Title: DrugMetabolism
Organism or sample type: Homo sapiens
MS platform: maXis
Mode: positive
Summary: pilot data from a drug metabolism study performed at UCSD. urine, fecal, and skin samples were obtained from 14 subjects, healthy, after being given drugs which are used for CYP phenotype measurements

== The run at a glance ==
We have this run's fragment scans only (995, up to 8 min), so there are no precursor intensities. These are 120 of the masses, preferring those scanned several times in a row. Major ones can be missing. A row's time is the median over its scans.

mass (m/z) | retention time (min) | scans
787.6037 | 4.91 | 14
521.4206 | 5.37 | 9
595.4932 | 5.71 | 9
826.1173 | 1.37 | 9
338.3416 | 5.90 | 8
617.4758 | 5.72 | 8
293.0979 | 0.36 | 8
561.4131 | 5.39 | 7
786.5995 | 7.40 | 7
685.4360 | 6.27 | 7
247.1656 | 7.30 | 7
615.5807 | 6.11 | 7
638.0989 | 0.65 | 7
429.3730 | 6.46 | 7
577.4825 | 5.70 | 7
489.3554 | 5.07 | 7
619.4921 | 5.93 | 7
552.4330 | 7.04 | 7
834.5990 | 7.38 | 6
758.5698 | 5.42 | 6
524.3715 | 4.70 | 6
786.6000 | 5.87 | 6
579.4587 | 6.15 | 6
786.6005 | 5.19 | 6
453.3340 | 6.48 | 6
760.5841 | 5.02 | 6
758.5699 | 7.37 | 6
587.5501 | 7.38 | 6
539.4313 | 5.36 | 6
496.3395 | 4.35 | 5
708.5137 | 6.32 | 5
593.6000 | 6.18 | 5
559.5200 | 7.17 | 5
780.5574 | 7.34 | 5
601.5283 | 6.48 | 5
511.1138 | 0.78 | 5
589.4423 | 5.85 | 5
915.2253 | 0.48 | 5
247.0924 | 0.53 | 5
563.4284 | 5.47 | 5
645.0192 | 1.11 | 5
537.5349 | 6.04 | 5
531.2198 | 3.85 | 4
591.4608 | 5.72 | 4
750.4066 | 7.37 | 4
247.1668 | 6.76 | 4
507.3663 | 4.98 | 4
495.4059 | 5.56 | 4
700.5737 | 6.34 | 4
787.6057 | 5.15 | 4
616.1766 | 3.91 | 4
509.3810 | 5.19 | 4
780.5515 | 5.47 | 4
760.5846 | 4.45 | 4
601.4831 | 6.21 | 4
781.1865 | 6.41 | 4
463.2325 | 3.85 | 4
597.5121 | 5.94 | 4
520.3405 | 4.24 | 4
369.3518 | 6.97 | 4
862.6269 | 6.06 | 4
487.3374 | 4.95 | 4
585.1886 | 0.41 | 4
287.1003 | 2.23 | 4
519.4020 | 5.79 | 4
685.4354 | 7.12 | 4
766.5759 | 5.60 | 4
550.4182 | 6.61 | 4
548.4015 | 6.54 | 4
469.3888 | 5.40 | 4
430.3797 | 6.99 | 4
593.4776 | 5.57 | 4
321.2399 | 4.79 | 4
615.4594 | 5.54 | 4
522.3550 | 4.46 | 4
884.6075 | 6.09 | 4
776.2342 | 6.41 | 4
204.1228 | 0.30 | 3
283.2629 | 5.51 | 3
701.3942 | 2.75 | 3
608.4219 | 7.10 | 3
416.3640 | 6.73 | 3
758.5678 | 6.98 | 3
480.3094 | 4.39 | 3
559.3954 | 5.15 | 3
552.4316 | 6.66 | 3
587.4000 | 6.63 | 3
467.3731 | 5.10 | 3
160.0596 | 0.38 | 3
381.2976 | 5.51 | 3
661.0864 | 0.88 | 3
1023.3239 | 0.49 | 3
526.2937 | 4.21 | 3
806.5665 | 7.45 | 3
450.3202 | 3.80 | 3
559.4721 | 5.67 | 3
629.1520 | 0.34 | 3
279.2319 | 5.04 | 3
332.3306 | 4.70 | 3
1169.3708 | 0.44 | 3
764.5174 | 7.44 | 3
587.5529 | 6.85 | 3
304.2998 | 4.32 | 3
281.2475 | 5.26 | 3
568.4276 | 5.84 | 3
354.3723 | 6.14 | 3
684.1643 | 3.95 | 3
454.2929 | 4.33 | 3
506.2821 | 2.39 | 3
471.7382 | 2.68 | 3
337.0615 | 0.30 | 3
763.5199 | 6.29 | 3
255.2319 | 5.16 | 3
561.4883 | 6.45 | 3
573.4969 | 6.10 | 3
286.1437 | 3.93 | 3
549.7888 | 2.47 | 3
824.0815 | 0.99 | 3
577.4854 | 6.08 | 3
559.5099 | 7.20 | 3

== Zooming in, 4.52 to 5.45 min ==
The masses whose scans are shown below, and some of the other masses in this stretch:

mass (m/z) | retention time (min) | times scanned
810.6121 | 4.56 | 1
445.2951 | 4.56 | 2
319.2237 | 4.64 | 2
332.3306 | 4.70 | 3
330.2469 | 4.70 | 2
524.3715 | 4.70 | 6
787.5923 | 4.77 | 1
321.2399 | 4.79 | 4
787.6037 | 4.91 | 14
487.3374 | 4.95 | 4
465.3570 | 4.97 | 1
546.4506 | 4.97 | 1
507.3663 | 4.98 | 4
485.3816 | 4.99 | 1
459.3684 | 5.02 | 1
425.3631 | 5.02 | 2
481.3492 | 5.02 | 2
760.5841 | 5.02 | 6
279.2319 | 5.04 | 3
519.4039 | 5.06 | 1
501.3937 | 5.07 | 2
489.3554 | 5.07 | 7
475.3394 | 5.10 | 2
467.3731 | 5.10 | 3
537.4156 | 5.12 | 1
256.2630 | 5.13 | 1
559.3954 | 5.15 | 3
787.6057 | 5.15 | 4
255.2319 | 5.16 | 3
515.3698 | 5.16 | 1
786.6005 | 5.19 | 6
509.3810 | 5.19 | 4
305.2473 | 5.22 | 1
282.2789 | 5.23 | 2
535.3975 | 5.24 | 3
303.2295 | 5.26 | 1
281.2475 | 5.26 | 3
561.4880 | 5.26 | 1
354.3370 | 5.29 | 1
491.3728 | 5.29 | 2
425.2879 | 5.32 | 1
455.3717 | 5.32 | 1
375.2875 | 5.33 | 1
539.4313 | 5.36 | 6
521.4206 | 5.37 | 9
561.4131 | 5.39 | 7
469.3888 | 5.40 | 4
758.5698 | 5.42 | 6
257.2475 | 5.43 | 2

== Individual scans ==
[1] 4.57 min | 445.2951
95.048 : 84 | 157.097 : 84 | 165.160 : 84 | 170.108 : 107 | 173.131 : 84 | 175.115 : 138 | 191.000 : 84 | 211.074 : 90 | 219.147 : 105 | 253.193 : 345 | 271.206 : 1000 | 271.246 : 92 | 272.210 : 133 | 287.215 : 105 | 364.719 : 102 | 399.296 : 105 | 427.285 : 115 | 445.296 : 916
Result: Tentative composition C27H41O5+.
Annotated peaks: 95.048 C6H7O+ | 173.131 C13H17+ | 211.074 C14H11O2+ | 253.193 C19H25+ (loss of C8H16O5) | 271.206 C19H27O+ (loss of C8H14O4) | 427.285 C27H39O4+ (loss of H2O) | 445.296 C27H41O5+ precursor

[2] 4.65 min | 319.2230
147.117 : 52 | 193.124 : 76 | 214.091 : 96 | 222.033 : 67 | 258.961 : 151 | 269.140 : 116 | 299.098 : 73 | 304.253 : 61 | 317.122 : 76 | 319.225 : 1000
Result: Tentative composition C18H32NaO3+. This ion alone may not settle the call.

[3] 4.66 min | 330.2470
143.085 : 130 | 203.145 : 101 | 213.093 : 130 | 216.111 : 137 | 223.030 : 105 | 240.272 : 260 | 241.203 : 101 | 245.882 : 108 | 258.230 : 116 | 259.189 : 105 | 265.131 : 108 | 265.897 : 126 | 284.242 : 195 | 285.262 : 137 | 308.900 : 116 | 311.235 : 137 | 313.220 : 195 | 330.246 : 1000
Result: Mass differences fit NH3 to 313.220, CH2O2 to 284.242.

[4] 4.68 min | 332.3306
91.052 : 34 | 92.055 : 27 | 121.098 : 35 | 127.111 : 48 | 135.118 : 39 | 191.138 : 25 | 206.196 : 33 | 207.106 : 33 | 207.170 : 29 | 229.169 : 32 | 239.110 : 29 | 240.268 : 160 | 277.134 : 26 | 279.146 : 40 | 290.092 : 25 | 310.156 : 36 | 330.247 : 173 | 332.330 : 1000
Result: Composition C23H42N+; not identified further.

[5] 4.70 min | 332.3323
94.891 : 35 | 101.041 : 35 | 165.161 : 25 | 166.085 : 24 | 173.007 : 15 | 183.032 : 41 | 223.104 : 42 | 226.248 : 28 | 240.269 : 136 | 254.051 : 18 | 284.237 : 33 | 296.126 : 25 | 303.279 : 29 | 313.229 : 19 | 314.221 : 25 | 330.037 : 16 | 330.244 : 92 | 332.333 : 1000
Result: [M]+ of C23H42N; a weak lead is Benzyl-dimethyl-tetradecylammonium, CCCCCCCCCCCCCC[N+](C)(C)Cc1ccccc1 or something close to it.

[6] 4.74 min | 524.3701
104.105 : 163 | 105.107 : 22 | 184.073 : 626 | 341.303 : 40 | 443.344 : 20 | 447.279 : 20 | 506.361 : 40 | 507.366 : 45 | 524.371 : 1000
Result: [M+H]+ of LPC 18:0, C26H54NO7P (rule-based lipid annotation).
Annotated peaks: 104.105 C5H14NO+ | 184.073 C5H15NO4P+ | 341.303 C21H41O3+ (loss of C5H14NO4P) | 506.361 C26H53NO6P+ (loss of H2O) | 524.371 C26H55NO7P+ precursor

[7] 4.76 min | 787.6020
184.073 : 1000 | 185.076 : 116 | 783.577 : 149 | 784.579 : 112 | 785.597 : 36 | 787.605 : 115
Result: Tentative composition C44H85NO8P+. The selected precursor is its M+1 isotope peak.

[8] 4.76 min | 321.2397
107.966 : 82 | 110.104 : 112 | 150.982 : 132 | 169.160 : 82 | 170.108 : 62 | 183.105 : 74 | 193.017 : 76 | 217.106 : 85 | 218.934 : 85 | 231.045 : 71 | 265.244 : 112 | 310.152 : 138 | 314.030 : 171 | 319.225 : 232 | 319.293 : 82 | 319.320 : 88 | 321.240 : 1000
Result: Tentative composition C20H33O3+. This scan alone may not settle the call.

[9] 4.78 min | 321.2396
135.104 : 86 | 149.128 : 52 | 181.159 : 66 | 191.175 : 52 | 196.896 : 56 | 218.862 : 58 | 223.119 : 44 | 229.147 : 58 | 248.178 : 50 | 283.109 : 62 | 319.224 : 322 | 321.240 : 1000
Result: Composition C20H33O3+; not identified further. This scan alone may not settle the call.

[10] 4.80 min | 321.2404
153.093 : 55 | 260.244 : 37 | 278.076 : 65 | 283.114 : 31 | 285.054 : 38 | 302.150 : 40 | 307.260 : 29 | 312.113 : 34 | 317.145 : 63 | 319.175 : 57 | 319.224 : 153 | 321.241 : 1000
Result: Composition C20H33O3+; not identified further. This scan alone may not settle the call.

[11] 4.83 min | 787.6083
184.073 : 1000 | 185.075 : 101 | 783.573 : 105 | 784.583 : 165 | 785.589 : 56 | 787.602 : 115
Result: Tentative composition C44H85NO8P+. The selected precursor is its M+1 isotope peak.

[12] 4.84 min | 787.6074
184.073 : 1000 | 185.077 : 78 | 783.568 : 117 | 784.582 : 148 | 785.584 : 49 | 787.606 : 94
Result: Tentative composition C44H85NO8P+. The selected precursor is its M+1 isotope peak.

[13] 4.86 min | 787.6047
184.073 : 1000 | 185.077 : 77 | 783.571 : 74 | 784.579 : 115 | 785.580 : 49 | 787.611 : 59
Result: Tentative composition C44H85NO8P+. Class: Glycerophospholipids. The selected precursor is its M+1 isotope peak.

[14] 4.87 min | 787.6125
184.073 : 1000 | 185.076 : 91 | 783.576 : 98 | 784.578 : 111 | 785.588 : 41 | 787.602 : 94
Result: Tentative composition C44H85NO8P+. The selected precursor is its M+1 isotope peak.

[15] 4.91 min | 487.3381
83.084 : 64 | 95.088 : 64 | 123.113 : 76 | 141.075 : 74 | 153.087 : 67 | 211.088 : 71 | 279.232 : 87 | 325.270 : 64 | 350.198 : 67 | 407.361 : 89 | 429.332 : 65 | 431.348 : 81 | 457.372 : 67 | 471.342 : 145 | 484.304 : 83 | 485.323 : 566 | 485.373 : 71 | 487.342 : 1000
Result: Tentative composition C28H48NaO5+. This ion alone may not settle the call.

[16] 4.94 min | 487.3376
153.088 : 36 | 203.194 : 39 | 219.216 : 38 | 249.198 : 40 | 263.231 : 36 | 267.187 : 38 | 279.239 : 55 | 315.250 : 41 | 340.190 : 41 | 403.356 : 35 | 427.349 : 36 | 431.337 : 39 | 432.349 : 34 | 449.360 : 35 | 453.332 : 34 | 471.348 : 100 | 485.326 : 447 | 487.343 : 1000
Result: Tentative composition C28H48NaO5+. This ion alone may not settle the call.

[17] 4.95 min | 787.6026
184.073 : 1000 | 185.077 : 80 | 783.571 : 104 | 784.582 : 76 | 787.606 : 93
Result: Tentative composition C44H85NO8P+. The selected precursor is its M+1 isotope peak.

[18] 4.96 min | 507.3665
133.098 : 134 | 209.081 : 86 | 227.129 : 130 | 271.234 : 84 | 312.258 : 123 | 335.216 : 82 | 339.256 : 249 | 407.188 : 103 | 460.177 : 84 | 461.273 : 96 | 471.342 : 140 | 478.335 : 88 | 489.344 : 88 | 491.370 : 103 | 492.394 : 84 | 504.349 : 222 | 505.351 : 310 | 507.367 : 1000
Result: Tentative composition C30H51O6+. This scan alone may not settle the call.

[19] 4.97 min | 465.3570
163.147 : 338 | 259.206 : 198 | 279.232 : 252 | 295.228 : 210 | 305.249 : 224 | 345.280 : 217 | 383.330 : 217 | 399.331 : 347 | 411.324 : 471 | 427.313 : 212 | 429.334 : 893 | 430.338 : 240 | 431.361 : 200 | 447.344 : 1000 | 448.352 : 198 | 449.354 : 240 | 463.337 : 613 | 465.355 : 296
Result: Tentative composition C28H49O5+.
Annotated peaks: 163.147 C12H19+ | 259.206 C18H27O+ | 279.232 C18H31O2+ (loss of C10H18O3) | 295.228 C18H31O3+ (loss of C10H18O2) | 305.249 C20H33O2+ (loss of C8H16O3) | 345.280 C23H37O2+ (loss of C5H12O3) | 383.330 C27H43O+ | 411.324 C28H43O2+ (loss of 3 H2O) | 429.334 C28H45O3+ (loss of 2 H2O) | 447.344 C28H47O4+ (loss of H2O) | 465.355 C28H49O5+ precursor

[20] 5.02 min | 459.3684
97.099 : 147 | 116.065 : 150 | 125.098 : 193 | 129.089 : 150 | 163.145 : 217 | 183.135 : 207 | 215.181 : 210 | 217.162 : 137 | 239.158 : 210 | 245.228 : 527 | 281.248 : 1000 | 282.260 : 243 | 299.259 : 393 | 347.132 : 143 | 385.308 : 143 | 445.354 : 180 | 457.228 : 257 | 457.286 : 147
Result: Tentative composition C26H51O6+.

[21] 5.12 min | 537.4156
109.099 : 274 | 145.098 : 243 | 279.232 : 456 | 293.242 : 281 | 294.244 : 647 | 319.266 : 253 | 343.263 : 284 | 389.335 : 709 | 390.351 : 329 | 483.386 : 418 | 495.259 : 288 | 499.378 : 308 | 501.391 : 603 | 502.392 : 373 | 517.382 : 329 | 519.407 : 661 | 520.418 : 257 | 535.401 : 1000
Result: Mass differences fit 2 H2O to 501.391, 3 H2O to 483.386.

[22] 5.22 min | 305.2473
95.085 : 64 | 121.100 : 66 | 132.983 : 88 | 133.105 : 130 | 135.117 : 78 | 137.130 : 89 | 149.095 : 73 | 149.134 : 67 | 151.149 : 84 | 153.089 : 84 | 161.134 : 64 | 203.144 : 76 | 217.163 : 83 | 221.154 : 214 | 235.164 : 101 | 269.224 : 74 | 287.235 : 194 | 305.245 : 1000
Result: Composition C20H33O2+; not identified further.
Annotated peaks: 95.085 C7H11+ | 121.100 C9H13+ (loss of C11H20O2) | 135.117 C10H15+ (loss of C10H18O2) | 149.095 C10H13O+ (loss of C10H20O) | 151.149 C11H19+ (loss of C9H14O2) | 153.089 C9H13O2+ (loss of C11H20) | 203.144 C14H19O+ (loss of C6H14O) | 221.154 C14H21O2+ (loss of C6H12) | 269.224 C20H29+ (loss of 2 H2O) | 287.235 C20H31O+ (loss of H2O) | 305.245 C20H33O2+ precursor

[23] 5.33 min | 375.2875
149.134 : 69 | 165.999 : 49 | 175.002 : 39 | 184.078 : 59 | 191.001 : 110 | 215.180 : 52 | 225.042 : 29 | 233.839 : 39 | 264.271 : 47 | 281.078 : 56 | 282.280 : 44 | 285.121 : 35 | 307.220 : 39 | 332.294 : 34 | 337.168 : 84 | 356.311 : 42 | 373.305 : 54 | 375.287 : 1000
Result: Tentative composition C24H39O3+. This ion alone may not settle the call.

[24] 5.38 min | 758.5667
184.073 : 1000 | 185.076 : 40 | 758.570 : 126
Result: A weak lead: PC 34:2, C42H80NO8P, [M+H]+.
Annotated peaks: 184.073 C5H15NO4P+ | 758.570 C42H81NO8P+ precursor

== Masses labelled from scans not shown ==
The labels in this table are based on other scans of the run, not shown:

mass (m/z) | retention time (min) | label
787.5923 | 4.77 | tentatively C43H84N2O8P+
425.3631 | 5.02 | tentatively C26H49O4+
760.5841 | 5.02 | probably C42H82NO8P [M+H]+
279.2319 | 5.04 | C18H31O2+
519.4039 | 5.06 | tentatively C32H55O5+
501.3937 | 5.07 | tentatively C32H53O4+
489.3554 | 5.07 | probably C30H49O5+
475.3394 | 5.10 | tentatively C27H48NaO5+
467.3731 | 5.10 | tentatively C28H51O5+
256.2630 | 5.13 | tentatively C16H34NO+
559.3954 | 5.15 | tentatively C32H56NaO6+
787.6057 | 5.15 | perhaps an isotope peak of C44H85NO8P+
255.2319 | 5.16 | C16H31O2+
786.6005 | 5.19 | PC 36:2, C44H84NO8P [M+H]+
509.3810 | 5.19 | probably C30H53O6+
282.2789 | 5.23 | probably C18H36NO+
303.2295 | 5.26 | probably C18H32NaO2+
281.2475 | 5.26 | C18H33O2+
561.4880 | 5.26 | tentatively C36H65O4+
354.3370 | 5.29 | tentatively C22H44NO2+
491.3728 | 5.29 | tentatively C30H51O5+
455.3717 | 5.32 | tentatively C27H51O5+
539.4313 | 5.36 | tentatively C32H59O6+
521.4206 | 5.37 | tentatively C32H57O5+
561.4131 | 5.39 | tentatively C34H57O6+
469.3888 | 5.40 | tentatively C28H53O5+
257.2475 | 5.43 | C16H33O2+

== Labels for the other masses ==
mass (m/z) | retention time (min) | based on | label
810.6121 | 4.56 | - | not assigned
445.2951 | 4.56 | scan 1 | tentatively C27H41O5+
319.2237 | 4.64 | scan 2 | tentatively C18H32NaO3+
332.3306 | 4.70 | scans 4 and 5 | tentatively Benzyl-dimethyl-tetradecylammonium or an isomer, C23H42N [M]+, usually a lab contaminant
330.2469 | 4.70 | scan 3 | not assigned
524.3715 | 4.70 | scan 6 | LPC 18:0, C26H54NO7P [M+H]+
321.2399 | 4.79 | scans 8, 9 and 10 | tentatively C20H33O3+
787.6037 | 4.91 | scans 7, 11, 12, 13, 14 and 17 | perhaps an isotope peak of C44H85NO8P+
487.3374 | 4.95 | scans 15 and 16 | tentatively C28H48NaO5+
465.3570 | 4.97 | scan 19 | tentatively C28H49O5+
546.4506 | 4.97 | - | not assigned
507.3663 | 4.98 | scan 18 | tentatively C30H51O6+
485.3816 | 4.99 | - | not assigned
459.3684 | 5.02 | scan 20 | tentatively C26H51O6+
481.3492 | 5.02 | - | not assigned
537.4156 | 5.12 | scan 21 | not assigned
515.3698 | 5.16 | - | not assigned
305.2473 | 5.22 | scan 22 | C20H33O2+
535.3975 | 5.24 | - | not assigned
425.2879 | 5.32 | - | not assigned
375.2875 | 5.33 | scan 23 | tentatively C24H39O3+
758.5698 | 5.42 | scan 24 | tentatively PC 34:2, C42H80NO8P [M+H]+